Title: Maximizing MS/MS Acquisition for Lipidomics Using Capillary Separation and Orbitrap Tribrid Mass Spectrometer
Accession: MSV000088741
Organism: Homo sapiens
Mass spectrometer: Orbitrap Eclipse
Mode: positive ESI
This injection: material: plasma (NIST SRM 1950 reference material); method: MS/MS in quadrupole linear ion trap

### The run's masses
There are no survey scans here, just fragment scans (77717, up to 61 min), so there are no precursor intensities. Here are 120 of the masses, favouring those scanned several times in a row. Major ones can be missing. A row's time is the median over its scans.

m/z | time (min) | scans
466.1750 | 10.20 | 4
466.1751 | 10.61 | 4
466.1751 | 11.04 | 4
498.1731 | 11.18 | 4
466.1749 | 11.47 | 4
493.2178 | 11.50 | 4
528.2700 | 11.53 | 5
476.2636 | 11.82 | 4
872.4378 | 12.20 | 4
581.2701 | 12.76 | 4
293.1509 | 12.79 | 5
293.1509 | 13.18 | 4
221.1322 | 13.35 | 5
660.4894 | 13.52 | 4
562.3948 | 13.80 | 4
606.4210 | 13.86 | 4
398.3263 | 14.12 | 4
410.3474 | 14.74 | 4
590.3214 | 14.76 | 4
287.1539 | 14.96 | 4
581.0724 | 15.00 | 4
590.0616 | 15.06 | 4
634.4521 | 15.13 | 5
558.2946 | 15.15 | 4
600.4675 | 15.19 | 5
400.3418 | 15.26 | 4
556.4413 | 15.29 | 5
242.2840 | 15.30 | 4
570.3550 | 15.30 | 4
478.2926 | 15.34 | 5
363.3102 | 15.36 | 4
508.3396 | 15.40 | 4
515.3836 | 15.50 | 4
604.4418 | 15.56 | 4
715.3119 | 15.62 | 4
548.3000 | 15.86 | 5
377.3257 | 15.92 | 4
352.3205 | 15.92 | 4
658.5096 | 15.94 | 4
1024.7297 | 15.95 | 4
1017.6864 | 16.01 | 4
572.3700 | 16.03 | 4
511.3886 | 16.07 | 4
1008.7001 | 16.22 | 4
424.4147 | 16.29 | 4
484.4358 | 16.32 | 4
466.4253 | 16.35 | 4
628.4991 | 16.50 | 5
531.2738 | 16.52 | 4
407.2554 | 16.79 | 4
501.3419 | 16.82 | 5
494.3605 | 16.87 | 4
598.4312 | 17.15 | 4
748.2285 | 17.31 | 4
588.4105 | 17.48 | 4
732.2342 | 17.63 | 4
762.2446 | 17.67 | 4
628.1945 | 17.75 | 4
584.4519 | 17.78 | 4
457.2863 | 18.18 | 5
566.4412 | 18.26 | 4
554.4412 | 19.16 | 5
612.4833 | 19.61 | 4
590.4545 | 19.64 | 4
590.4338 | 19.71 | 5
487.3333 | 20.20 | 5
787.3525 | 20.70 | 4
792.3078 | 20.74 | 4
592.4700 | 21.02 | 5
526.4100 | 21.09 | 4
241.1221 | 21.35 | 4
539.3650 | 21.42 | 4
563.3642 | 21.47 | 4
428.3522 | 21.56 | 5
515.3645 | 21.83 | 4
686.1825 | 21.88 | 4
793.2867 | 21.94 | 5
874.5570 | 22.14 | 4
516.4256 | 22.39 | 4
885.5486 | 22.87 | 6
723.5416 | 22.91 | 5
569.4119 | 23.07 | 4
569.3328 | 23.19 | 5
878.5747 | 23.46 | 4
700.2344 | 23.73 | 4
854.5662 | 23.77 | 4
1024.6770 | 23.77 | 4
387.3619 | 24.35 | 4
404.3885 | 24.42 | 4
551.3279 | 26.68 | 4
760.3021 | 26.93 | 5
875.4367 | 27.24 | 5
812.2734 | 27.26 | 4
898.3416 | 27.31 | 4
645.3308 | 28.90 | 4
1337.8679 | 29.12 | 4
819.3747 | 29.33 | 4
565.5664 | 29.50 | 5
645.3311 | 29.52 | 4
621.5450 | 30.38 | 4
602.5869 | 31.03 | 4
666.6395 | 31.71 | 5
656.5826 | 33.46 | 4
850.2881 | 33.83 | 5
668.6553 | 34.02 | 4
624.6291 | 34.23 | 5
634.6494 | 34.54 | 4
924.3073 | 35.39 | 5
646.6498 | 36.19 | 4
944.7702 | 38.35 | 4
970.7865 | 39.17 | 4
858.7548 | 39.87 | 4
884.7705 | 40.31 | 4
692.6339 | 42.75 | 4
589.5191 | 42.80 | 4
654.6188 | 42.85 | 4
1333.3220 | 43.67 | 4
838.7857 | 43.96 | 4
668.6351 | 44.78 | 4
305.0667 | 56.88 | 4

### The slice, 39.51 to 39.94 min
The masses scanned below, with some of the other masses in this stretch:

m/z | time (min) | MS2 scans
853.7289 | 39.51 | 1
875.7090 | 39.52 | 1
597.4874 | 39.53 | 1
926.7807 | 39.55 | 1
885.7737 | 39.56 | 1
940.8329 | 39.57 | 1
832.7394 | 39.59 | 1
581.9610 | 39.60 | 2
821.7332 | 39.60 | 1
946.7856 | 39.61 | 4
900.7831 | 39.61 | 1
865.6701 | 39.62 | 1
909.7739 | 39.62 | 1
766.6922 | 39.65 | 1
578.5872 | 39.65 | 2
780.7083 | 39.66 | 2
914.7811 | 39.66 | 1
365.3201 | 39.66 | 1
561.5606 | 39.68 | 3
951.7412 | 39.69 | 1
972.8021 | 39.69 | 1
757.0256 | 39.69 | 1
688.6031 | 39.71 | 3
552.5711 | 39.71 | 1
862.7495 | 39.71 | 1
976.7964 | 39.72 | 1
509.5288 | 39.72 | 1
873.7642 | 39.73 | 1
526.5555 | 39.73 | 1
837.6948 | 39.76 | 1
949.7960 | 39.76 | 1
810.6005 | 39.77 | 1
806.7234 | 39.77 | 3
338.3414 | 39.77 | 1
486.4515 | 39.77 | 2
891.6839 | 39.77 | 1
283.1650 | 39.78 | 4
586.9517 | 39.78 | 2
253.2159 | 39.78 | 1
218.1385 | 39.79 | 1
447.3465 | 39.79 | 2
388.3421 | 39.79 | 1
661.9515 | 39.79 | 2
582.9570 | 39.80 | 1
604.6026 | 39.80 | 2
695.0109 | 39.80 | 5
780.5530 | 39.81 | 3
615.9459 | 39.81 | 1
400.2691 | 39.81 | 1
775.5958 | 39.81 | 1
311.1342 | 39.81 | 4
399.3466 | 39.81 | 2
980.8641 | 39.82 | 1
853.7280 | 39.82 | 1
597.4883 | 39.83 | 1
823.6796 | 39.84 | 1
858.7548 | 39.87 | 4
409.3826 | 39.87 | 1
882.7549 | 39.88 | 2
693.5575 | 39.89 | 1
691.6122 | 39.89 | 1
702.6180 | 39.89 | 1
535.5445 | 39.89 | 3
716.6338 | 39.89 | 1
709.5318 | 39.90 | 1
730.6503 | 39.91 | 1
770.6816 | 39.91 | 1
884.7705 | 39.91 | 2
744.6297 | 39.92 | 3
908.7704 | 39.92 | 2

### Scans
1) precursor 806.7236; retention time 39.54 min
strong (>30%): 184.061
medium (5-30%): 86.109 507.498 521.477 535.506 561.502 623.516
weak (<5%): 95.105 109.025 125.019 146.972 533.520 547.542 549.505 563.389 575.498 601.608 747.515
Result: Ion formula probably C50H96NO6+.

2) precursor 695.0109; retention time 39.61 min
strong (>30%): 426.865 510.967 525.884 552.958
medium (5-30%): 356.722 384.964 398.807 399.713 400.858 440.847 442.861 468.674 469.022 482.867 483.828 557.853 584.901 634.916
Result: Reads as inorganic or metal-containing ion. (p = 0.65)

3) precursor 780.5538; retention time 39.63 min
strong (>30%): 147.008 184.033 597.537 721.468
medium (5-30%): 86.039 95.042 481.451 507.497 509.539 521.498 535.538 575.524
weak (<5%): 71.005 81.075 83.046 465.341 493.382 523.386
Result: Likely the lipid PC 34:2 (C42H80NO8P, [M+Na]+). Another ion of the same compound would help confirm this. (p = 0.80).
Peak assignments:
  m/z 597.537 C37H74O3P+

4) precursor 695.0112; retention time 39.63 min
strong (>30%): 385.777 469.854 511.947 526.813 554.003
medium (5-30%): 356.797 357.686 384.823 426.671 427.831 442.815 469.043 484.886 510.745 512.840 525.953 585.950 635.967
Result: Reads as inorganic or metal-containing ion. (p = 0.65)

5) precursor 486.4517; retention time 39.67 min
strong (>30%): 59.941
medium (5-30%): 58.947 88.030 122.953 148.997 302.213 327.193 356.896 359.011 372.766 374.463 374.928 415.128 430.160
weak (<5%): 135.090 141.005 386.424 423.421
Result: Ion formula probably C29H60NO4+. Much of the strong signal is not assigned to this ion.

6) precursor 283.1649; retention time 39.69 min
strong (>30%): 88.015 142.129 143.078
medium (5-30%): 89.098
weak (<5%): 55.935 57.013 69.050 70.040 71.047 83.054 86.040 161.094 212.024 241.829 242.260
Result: Ion formula probably C14H23N2O4+. This scan alone may not settle the call. Much of the strong signal is not assigned to this ion.

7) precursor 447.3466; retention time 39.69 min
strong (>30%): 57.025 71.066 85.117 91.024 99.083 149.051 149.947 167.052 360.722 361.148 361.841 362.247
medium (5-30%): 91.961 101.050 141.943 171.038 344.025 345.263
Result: Ion formula probably C28H47O4+. Much of the strong signal is not assigned to this ion.

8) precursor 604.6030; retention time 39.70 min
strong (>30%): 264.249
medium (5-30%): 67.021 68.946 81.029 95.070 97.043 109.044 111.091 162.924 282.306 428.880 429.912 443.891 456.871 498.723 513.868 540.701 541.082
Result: No annotation.

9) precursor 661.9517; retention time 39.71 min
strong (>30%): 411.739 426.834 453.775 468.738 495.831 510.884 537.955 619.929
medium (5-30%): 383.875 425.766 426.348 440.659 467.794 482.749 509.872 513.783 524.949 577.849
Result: Reads as inorganic or metal-containing ion. (p = 0.65)

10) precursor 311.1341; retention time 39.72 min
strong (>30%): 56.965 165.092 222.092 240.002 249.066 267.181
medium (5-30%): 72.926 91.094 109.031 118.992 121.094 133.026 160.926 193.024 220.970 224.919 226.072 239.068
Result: Reads as siloxane background ion. This scan alone may not settle the call. (p = 0.93)

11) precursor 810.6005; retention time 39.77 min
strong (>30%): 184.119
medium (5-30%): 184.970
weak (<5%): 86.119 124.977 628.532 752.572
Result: Ion formula probably C46H85NO8P+. Much of the strong signal is not assigned to this ion.

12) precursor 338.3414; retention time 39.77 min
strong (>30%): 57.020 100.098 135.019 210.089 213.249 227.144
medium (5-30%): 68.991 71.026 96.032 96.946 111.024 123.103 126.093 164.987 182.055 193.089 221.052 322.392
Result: Ion formula probably C22H44NO+. Much of the strong signal is not assigned to this ion.

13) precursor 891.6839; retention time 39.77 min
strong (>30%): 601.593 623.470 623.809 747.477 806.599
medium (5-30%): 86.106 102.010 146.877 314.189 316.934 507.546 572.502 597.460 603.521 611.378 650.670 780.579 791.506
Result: Ion formula probably C55H96KO6+. Another ion of the same compound would help confirm this.

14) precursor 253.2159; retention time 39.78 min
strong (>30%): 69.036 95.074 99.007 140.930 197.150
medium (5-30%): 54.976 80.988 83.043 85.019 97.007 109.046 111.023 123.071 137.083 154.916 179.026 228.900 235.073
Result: Unassigned.

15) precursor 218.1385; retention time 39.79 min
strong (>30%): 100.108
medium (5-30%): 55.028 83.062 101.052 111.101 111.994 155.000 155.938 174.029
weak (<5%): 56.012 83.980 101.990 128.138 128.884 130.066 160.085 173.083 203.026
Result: Ion formula probably C10H20NO4+. Much of the strong signal is not assigned to this ion.

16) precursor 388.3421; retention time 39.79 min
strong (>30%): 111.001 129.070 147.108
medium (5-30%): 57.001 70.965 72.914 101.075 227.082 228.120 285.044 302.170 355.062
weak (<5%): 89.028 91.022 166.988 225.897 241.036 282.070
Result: Ion formula probably C22H46NO4+. Much of the strong signal is not assigned to this ion.

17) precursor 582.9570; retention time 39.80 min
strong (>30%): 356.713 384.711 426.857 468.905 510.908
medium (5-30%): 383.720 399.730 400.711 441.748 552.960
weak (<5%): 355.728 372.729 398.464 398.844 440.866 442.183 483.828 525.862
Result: Reads as inorganic or metal-containing ion. (p = 0.65)

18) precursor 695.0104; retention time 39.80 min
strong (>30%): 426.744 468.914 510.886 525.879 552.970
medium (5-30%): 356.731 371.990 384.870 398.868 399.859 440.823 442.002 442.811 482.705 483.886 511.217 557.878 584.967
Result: Reads as inorganic or metal-containing ion. (p = 0.65)

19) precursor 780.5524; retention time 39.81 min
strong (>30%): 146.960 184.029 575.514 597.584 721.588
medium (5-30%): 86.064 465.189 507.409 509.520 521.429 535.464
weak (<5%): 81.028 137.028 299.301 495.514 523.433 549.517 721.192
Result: Ion formula probably C44H79NO8P+. This scan alone may not settle the call.

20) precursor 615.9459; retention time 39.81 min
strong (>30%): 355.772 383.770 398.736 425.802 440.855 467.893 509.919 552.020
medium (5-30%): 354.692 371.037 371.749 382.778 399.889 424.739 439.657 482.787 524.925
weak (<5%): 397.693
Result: Reads as inorganic or metal-containing ion. (p = 0.65)

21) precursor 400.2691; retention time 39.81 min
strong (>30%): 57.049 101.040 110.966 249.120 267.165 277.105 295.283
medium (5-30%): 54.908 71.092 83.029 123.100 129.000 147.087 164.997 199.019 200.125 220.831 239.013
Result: Ion formula probably C21H38NO6+. This scan alone may not settle the call. Much of the strong signal is not assigned to this ion.

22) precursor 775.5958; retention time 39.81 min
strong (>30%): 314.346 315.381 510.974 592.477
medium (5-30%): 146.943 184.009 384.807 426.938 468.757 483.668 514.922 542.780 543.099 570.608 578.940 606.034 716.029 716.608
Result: Ion formula probably C42H84N2O8P+. Much of the strong signal is not assigned to this ion.

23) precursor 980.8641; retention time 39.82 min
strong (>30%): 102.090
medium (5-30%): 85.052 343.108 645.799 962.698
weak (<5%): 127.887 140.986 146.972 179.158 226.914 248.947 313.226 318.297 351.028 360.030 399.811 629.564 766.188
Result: Ion formula probably C63H114NO6+.

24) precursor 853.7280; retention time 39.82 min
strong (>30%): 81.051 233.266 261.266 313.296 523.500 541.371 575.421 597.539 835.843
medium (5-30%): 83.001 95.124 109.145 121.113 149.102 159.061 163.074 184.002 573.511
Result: Ion formula probably C55H97O6+. Another ion of the same compound would help confirm this. Much of the strong signal is not assigned to this ion.

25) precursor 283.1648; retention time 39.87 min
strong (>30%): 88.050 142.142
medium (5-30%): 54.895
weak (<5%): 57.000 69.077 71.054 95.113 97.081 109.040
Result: Ion formula probably C14H23N2O4+. This scan alone may not settle the call. Much of the strong signal is not assigned to this ion.

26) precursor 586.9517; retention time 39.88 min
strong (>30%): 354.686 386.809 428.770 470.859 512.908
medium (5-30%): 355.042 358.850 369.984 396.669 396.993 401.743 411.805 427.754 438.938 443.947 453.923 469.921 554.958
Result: Reads as inorganic or metal-containing ion. (p = 0.65)

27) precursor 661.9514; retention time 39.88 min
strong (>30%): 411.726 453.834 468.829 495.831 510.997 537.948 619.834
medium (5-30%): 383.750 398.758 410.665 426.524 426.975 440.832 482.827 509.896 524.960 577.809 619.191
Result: Reads as inorganic or metal-containing ion. (p = 0.65)

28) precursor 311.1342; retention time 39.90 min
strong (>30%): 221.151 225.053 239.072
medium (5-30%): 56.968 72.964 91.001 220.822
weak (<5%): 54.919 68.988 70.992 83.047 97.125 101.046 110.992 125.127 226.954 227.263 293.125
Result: Reads as siloxane background ion. This scan alone may not settle the call. (p = 0.93)

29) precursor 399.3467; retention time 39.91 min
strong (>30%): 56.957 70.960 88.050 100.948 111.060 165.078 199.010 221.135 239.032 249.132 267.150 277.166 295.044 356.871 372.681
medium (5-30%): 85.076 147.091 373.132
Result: Unknown.

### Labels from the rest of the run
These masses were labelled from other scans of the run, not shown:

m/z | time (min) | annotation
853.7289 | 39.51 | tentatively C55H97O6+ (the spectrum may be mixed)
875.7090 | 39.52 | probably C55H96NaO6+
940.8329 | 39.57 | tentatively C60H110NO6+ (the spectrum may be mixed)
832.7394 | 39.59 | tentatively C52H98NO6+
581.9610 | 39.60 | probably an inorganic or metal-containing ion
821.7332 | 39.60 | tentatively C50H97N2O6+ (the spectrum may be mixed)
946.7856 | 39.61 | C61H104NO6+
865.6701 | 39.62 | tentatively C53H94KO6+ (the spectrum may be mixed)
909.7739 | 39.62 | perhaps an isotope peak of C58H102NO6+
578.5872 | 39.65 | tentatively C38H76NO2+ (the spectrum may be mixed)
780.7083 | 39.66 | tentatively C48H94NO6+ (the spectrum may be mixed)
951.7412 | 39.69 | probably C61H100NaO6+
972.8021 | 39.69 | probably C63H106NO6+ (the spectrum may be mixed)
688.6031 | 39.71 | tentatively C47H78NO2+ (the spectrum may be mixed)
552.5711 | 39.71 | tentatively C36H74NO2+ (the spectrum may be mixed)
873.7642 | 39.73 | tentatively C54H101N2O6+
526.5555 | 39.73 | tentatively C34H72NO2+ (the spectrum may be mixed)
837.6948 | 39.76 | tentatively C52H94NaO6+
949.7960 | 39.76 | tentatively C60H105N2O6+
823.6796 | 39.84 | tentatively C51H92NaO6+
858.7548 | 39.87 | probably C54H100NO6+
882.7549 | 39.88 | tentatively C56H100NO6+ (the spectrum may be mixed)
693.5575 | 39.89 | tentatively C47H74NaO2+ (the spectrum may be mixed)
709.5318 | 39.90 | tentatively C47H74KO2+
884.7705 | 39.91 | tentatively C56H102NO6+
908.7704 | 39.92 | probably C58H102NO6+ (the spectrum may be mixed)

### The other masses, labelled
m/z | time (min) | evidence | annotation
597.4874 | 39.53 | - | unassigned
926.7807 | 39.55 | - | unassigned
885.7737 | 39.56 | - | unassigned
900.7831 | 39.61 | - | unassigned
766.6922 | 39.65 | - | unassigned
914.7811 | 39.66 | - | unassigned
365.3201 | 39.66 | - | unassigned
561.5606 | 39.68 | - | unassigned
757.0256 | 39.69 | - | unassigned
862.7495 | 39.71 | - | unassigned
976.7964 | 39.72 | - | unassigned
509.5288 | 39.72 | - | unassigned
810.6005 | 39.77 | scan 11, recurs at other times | tentatively C46H85NO8P+ (the spectrum may be mixed) (perhaps background, or a peak's tail)
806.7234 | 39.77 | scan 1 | tentatively C50H96NO6+
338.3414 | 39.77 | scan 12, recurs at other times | tentatively C22H44NO+ (the spectrum may be mixed) (perhaps background, or a peak's tail)
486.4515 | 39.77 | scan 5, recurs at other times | tentatively C29H60NO4+ (the spectrum may be mixed) (perhaps background, or a peak's tail)
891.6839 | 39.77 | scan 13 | tentatively C55H96KO6+
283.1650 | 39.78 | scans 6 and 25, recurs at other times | tentatively C14H23N2O4+ (the spectrum may be mixed) (perhaps background, or a peak's tail)
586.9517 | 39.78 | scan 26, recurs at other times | probably an inorganic or metal-containing ion (perhaps background, or a peak's tail)
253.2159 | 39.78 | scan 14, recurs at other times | unassigned (perhaps background, or a peak's tail)
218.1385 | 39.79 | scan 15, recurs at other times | tentatively C10H20NO4+ (the spectrum may be mixed) (perhaps background, or a peak's tail)
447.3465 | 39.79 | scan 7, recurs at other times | tentatively C28H47O4+ (the spectrum may be mixed) (perhaps background, or a peak's tail)
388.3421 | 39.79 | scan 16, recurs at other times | tentatively C22H46NO4+ (the spectrum may be mixed) (perhaps background, or a peak's tail)
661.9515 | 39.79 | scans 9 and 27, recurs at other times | probably an inorganic or metal-containing ion (perhaps background, or a peak's tail)
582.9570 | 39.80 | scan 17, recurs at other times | probably an inorganic or metal-containing ion (perhaps background, or a peak's tail)
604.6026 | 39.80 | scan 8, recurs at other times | unassigned (perhaps background, or a peak's tail)
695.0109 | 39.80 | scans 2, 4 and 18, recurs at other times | probably an inorganic or metal-containing ion (perhaps background, or a peak's tail)
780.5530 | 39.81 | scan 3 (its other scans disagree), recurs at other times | likely PC 34:2, C42H80NO8P [M+Na]+ (perhaps background, or a peak's tail)
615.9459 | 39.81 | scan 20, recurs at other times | probably an inorganic or metal-containing ion (perhaps background, or a peak's tail)
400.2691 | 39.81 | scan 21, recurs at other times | tentatively C21H38NO6+ (the spectrum may be mixed) (perhaps background, or a peak's tail)
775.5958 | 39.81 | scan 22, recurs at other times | tentatively C42H84N2O8P+ (the spectrum may be mixed) (perhaps background, or a peak's tail)
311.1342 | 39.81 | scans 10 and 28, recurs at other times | probably a siloxane background ion (perhaps background, or a peak's tail)
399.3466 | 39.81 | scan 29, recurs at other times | unassigned (perhaps background, or a peak's tail)
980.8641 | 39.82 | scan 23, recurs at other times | tentatively C63H114NO6+ (perhaps background, or a peak's tail)
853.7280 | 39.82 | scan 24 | tentatively C55H97O6+ (the spectrum may be mixed)
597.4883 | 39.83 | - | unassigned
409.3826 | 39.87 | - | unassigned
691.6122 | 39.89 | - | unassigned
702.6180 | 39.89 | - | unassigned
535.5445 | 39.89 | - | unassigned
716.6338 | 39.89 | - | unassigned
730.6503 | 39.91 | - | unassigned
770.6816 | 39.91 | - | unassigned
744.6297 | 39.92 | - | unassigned